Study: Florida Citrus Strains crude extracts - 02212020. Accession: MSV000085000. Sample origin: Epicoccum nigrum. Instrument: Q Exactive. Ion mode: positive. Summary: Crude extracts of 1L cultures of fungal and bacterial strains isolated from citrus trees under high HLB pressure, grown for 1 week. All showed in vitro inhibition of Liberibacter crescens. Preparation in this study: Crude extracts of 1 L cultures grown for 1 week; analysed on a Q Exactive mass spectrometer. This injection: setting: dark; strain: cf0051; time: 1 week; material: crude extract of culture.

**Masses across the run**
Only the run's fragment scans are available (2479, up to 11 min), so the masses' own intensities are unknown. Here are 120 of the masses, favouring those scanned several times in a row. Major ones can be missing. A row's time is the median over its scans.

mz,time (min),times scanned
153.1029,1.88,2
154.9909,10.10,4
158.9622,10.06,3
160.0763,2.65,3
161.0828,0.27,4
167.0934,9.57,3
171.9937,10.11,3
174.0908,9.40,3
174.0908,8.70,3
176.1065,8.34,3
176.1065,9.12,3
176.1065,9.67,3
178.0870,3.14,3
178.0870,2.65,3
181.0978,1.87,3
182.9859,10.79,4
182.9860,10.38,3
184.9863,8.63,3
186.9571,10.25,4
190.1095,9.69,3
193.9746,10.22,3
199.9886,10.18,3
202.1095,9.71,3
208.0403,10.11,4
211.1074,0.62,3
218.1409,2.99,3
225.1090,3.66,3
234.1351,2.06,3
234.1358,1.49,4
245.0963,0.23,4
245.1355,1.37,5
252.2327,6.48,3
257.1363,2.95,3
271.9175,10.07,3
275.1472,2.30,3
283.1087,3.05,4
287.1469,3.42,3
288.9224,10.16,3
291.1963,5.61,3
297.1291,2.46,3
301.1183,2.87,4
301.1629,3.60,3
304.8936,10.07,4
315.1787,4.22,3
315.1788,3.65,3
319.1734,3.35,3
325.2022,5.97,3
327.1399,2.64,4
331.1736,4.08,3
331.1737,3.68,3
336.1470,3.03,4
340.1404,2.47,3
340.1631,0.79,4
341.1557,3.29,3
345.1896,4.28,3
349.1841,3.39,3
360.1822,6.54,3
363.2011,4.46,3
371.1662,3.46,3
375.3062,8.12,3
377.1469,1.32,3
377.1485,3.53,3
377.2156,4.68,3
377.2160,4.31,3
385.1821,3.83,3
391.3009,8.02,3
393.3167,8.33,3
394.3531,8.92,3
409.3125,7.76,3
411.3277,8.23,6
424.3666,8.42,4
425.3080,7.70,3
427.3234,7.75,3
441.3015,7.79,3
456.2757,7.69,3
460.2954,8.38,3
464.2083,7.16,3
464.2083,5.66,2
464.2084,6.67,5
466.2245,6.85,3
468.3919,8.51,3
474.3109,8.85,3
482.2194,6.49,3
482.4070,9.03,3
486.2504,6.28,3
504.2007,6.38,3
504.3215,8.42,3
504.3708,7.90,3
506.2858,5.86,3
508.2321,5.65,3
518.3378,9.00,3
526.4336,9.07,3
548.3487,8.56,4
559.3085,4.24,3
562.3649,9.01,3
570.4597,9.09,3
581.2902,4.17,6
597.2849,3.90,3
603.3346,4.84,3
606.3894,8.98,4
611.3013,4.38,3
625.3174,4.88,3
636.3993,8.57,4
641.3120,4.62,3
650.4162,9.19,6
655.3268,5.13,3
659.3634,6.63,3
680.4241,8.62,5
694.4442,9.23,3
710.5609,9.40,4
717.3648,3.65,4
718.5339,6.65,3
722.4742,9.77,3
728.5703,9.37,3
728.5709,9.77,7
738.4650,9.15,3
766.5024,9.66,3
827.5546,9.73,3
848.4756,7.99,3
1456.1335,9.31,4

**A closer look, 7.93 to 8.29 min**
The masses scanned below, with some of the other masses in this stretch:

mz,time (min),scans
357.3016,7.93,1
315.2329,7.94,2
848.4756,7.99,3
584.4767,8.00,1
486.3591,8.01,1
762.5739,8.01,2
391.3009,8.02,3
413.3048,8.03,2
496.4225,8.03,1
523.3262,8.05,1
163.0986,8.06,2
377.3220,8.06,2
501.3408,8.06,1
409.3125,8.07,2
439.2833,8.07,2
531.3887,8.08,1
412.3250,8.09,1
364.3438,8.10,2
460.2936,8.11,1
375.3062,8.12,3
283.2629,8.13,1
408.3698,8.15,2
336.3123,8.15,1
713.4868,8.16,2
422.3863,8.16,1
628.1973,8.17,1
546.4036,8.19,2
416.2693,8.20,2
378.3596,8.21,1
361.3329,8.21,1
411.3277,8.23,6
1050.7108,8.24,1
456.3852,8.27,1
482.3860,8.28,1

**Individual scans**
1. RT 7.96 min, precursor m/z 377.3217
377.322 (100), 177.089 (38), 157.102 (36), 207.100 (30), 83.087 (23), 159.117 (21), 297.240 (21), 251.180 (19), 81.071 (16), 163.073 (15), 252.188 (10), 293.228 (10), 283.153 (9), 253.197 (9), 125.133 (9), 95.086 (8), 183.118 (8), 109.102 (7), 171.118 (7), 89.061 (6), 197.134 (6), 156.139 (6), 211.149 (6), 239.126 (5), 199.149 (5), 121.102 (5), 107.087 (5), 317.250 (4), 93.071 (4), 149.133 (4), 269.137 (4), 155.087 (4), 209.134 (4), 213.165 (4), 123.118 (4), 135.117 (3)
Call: Tentative composition C28H41+.
Structure candidates for C28H44O2 [M+H-2H2O]+, most likely first: 1alpha-hydroxyvitamin D2, C=C1C(=CC=C2CCCC3(C)C2CCC3C(C)C=CC(C)C(C)C)CC(O)CC1O: 49%; something else: 51%
Peak formulas, by exact mass: 377.322 = C28H41+ (precursor); 293.228 = C22H29+ (C6H12 lost); 253.197 = C19H25+; 252.188 = C19H24+•; 251.180 = C19H23+; 213.165 = C16H21+; 211.149 = C16H19+; 209.134 = C16H17+; 199.149 = C15H19+; 197.134 = C15H17+; 183.118 = C14H15+; 171.118 = C13H15+; 159.117 = C12H15+; 157.102 = C12H13+; 155.087 = C12H11+; 149.133 = C11H17+; 135.117 = C10H15+; 125.133 = C9H17+; 123.118 = C9H15+; 121.102 = C9H13+; 109.102 = C8H13+; 107.087 = C8H11+; 95.086 = C7H11+; 93.071 = C7H9+; 83.087 = C6H11+; 81.071 = C6H9+

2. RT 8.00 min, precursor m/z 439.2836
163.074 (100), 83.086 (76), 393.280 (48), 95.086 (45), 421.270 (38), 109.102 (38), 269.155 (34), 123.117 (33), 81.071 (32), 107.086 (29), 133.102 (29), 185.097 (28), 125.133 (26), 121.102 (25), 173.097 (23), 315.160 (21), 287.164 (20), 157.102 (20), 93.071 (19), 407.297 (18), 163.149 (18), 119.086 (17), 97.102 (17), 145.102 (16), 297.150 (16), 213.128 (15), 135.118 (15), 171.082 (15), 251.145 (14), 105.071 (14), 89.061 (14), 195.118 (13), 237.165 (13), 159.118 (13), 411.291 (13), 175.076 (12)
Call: By mass alone: 163.149 C12H19+, 159.118 C12H15+, 157.102 C12H13+, 145.102 C11H13+, 135.118 C10H15+, 133.102 C10H13+, 125.133 C9H17+, 123.117 C9H15+, 121.102 C9H13+, 119.086 C9H11+, 109.102 C8H13+, 107.086 C8H11+, 105.071 C8H9+, 97.102 C7H13+, 95.086 C7H11+, 93.071 C7H9+, 89.061 C4H9O2+, 83.086 C6H11+, 81.071 C6H9+.

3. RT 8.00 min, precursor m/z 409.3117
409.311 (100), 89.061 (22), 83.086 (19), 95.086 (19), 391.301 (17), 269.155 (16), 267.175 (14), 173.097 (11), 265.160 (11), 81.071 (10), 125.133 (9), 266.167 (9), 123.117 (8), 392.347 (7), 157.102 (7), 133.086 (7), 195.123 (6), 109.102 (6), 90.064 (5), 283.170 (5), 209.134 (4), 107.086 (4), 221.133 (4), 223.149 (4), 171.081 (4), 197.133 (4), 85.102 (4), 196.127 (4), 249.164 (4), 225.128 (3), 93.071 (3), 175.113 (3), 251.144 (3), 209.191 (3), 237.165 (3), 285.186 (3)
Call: Tentative composition C28H41O2+.
Peak formulas, by exact mass: 409.311 = C28H41O2+ (precursor); 391.301 = C28H39O+ (H2O lost); 285.186 = C19H25O2+; 283.170 = C19H23O2+; 269.155 = C18H21O2+; 267.175 = C19H23O+; 266.167 = C19H22O+•; 265.160 = C19H21O+; 251.144 = C18H19O+; 249.164 = C19H21+; 237.165 = C18H21+; 225.128 = C16H17O+; 223.149 = C17H19+; 221.133 = C17H17+; 209.191 = C14H25O+; 209.134 = C16H17+; 197.133 = C15H17+; 196.127 = C15H16+•; 175.113 = C12H15O+; 173.097 = C12H13O+; 171.081 = C12H11O+; 157.102 = C12H13+; 125.133 = C9H17+; 123.117 = C9H15+; 109.102 = C8H13+; 107.086 = C8H11+; 95.086 = C7H11+; 93.071 = C7H9+; 85.102 = C6H13+; 83.086 = C6H11+; 81.071 = C6H9+

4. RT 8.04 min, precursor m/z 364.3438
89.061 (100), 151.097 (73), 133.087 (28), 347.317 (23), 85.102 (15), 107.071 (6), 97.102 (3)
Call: [M+NH4]+ of C20H42O4; a weak lead is 2-[2-(2-tetradecoxyethoxy)ethoxy]ethanol, CCCCCCCCCCCCCCOCCOCCOCCO or something close to it.
Structure candidates for C20H42O4 [M+NH4]+, most likely first: 2-[2-(2-tetradecoxyethoxy)ethoxy]ethanol, CCCCCCCCCCCCCCOCCOCCOCCO: 36%; something else: 64%
Peak formulas, by exact mass: 347.317 = C20H43O4+ (NH3 lost); 151.097 = C6H15O4+; 107.071 = C4H11O3+; 85.102 = C6H13+

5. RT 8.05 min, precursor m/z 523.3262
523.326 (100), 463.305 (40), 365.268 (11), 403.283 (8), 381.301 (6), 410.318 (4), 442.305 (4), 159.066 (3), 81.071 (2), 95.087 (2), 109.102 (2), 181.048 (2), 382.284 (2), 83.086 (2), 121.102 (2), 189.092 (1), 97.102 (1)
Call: C27H48NaO8+; most likely C27H48O8 as [M+Na]+. No structure assigned.
Peak formulas, by exact mass: 523.326 = C27H48NaO8+ (precursor); 463.305 = C25H44NaO6+ (C2H4O2 lost); 403.283 = C23H40NaO4+; 365.268 = C20H38NaO4+; 181.048 = C7H10NaO4+; 159.066 = C7H11O4+; 109.102 = C8H13+; 95.087 = C7H11+; 81.071 = C6H9+

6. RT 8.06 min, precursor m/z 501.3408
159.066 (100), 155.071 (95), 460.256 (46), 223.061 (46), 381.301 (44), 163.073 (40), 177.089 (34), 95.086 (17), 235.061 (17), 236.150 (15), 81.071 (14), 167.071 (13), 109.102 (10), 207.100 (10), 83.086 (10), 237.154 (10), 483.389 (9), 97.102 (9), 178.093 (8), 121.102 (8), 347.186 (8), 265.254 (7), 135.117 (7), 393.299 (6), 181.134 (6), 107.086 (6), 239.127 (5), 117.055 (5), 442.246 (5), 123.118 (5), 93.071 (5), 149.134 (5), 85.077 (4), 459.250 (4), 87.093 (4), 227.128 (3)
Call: By mass alone: 155.071 C8H11O3+, 135.117 C10H15+, 121.102 C9H13+, 117.055 C5H9O3+, 109.102 C8H13+, 107.086 C8H11+, 97.102 C7H13+, 95.086 C7H11+, 83.086 C6H11+, 81.071 C6H9+.

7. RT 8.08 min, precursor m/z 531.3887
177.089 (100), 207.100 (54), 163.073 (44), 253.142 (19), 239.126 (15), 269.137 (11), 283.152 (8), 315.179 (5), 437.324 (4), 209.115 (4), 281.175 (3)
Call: Unknown.

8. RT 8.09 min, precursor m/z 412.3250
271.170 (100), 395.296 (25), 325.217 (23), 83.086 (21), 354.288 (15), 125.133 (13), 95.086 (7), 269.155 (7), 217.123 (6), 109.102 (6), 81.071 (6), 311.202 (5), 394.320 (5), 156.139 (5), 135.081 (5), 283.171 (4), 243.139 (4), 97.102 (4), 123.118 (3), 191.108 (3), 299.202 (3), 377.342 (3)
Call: By mass alone: 125.133 C9H17+, 109.102 C8H13+, 95.086 C7H11+, 83.086 C6H11+, 81.071 C6H9+.

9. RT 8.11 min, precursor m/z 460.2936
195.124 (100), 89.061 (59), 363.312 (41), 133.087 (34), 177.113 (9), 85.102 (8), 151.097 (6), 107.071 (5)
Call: Likely CCCCCCCCCCCCOCCOCCOCCOCCOS(=O)(=O)O or a close isomer (C20H42O8S, [M+NH4]+). Class: Organic sulfuric acids and derivatives.
Peak formulas, by exact mass: 363.312 = C20H43O5+ (H3NO3S lost); 195.124 = C8H19O5+; 177.113 = C8H17O4+; 151.097 = C6H15O4+; 133.087 = C6H13O3+; 107.071 = C4H11O3+; 89.061 = C4H9O2+; 85.102 = C6H13+

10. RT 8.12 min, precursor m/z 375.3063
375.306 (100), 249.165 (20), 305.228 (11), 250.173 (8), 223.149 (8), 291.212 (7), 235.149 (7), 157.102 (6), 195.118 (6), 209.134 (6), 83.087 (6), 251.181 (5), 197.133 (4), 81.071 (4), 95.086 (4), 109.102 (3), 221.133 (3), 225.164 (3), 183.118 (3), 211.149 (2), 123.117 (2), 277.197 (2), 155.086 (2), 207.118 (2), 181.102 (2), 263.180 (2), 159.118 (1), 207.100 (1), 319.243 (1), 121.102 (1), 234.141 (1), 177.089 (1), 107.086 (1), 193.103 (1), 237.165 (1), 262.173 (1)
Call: Tentative composition C28H39+. A better scan would help confirm this.
Peak formulas, by exact mass: 375.306 = C28H39+ (precursor); 319.243 = C24H31+ (C4H8 lost); 305.228 = C23H29+ (C5H10 lost); 291.212 = C22H27+ (C6H12 lost); 277.197 = C21H25+ (C7H14 lost); 251.181 = C19H23+; 250.173 = C19H22+•; 249.165 = C19H21+; 237.165 = C18H21+; 235.149 = C18H19+; 225.164 = C17H21+; 223.149 = C17H19+; 221.133 = C17H17+; 211.149 = C16H19+; 209.134 = C16H17+; 207.118 = C16H15+; 197.133 = C15H17+; 195.118 = C15H15+; 193.103 = C15H13+; 183.118 = C14H15+; 181.102 = C14H13+; 159.118 = C12H15+; 157.102 = C12H13+; 155.086 = C12H11+; 123.117 = C9H15+; 121.102 = C9H13+; 109.102 = C8H13+; 107.086 = C8H11+; 95.086 = C7H11+; 83.087 = C6H11+; 81.071 = C6H9+

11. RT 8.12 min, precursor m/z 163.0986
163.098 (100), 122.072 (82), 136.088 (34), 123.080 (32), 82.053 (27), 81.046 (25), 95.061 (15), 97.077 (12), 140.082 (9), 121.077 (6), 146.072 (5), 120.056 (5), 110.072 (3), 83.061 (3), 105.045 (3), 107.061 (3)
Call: The ion is C8H11N4+.
Peak formulas, by exact mass: 163.098 = C8H11N4+ (precursor); 146.072 = C8H8N3+ (NH3 lost); 136.088 = C7H10N3+ (HCN lost); 123.080 = C6H9N3+•; 122.072 = C6H8N3+ (C2H3N lost); 121.077 = C7H9N2+ (CH2N2 lost); 120.056 = C6H6N3+ (C2H5N lost); 97.077 = C5H9N2+ (C3H2N2 lost); 95.061 = C5H7N2+ (C3H4N2 lost); 81.046 = C4H5N2+ (C4H6N2 lost)

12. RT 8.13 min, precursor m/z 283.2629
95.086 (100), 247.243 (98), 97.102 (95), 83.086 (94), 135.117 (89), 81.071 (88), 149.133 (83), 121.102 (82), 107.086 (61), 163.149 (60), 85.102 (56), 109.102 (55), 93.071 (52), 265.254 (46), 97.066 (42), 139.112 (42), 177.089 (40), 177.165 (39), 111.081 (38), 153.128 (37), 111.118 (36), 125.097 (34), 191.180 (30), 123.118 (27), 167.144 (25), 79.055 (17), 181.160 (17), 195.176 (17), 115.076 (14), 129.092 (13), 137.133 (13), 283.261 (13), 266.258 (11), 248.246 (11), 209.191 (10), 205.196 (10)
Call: The ion is C18H35O2+.
Peak formulas, by exact mass: 265.254 = C18H33O+ (H2O lost); 247.243 = C18H31+ (2 H2O lost); 209.191 = C14H25O+ (C4H10O lost); 205.196 = C15H25+; 195.176 = C13H23O+ (C5H12O lost); 181.160 = C12H21O+; 167.144 = C11H19O+; 153.128 = C10H17O+; 149.133 = C11H17+; 139.112 = C9H15O+; 137.133 = C10H17+; 135.117 = C10H15+; 129.092 = C7H13O2+; 125.097 = C8H13O+; 123.118 = C9H15+; 121.102 = C9H13+; 115.076 = C6H11O2+; 111.118 = C8H15+; 111.081 = C7H11O+; 109.102 = C8H13+; 107.086 = C8H11+; 97.102 = C7H13+; 97.066 = C6H9O+; 95.086 = C7H11+; 93.071 = C7H9+; 85.102 = C6H13+; 83.086 = C6H11+; 81.071 = C6H9+; 79.055 = C6H7+

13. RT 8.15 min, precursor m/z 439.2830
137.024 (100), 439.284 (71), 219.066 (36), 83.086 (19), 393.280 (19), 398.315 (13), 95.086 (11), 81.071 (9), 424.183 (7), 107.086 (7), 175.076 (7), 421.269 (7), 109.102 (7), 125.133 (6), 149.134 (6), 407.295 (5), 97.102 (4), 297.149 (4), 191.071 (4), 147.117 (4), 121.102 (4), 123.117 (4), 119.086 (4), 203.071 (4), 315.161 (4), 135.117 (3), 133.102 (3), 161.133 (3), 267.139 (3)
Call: Formula candidates: C21H44O7P+, score 0.60; C23H39N2O6+, score 0.26; C26H40NaO4+, score 0.11. The first would be C21H43O7P as [M+H]+. If C21H44O7P+: assigned product ions: 393.280 C20H42O5P+, 191.071 C11H11O3+, 175.076 C11H11O2+, 149.134 C11H17+, 147.117 C11H15+, 137.024 C7H5O3+, 125.133 C9H17+, 123.117 C9H15+, 121.102 C9H13+, 109.102 C8H13+, 107.086 C8H11+, 97.102 C7H13+, 95.086 C7H11+, 83.086 C6H11+, 81.071 C6H9+.

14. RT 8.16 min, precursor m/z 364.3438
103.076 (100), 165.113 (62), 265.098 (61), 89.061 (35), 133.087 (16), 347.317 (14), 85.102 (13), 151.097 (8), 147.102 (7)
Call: [M+NH4]+ of C20H42O4; a weak lead is 1-[2-[2-(2-methoxyethoxy)ethoxy]ethoxy]tridecane, CCCCCCCCCCCCCOCCOCCOCCOC or something close to it.
Peak formulas, by exact mass: 347.317 = C20H43O4+ (NH3 lost); 165.113 = C7H17O4+; 151.097 = C6H15O4+; 147.102 = C7H15O3+; 103.076 = C5H11O2+; 85.102 = C6H13+

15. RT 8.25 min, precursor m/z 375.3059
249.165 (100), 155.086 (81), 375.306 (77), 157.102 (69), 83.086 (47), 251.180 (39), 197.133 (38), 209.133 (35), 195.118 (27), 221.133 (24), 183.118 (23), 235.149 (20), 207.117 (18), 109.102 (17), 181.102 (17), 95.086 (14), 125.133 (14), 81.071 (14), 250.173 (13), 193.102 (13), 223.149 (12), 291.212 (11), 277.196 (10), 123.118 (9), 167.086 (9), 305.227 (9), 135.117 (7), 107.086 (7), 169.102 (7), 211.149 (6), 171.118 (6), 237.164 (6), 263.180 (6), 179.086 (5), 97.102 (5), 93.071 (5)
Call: The ion is C28H39+.
Peak formulas, by exact mass: 375.306 = C28H39+ (precursor); 305.227 = C23H29+ (C5H10 lost); 291.212 = C22H27+ (C6H12 lost); 277.196 = C21H25+ (C7H14 lost); 263.180 = C20H23+; 251.180 = C19H23+; 250.173 = C19H22+•; 249.165 = C19H21+; 237.164 = C18H21+; 235.149 = C18H19+; 223.149 = C17H19+; 221.133 = C17H17+; 211.149 = C16H19+; 209.133 = C16H17+; 207.117 = C16H15+; 197.133 = C15H17+; 195.118 = C15H15+; 193.102 = C15H13+; 183.118 = C14H15+; 181.102 = C14H13+; 179.086 = C14H11+; 171.118 = C13H15+; 169.102 = C13H13+; 167.086 = C13H11+; 157.102 = C12H13+; 155.086 = C12H11+; 135.117 = C10H15+; 125.133 = C9H17+; 123.118 = C9H15+; 109.102 = C8H13+; 107.086 = C8H11+; 97.102 = C7H13+; 95.086 = C7H11+; 93.071 = C7H9+; 83.086 = C6H11+; 81.071 = C6H9+

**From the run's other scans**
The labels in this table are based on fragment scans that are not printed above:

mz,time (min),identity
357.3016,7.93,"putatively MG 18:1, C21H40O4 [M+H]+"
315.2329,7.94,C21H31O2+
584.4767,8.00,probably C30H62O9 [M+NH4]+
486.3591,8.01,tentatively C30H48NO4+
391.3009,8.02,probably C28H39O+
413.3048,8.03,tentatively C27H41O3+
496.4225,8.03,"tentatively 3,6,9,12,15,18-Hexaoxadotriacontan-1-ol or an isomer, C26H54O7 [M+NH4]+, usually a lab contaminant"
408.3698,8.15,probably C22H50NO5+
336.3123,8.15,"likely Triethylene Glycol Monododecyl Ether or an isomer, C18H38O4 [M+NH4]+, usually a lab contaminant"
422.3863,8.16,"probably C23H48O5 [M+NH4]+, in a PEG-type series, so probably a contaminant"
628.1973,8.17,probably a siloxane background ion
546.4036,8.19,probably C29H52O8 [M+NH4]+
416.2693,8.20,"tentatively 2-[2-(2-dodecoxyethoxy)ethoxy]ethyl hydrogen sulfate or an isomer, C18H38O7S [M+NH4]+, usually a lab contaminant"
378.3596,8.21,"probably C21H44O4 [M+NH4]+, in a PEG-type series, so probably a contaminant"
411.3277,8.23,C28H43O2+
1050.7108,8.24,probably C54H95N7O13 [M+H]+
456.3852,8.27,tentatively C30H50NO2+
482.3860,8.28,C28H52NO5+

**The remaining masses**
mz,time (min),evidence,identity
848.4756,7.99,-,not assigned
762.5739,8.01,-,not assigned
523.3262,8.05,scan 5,probably C27H48O8 [M+Na]+
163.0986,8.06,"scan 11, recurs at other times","C8H11N4+ (perhaps background, or a peak's tail)"
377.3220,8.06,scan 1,tentatively C28H41+
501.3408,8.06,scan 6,not assigned
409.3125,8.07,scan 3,tentatively C28H41O2+
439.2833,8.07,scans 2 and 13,not assigned
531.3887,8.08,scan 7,not assigned
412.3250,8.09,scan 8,not assigned
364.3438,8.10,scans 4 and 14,"tentatively 2-[2-(2-tetradecoxyethoxy)ethoxy]ethanol or an isomer, C20H42O4 [M+NH4]+, usually a lab contaminant"
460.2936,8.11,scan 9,"likely CCCCCCCCCCCCOCCOCCOCCOCCOS(=O)(=O)O or an isomer, C20H42O8S [M+NH4]+, usually a lab contaminant"
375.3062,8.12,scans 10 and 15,tentatively C28H39+
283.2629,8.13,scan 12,C18H35O2+
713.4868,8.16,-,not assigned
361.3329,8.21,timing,"probably [M+H]+ of the molecule that gives 378.3596 (C21H44O4), in a PEG-type series, so probably a contaminant"

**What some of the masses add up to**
- At 8.21 min, 2 masses probably come from one molecule, C21H44O4, in a PEG-type series, so probably a contaminant: 378.3596 [M+NH4]+ and 361.3329 [M+H]+.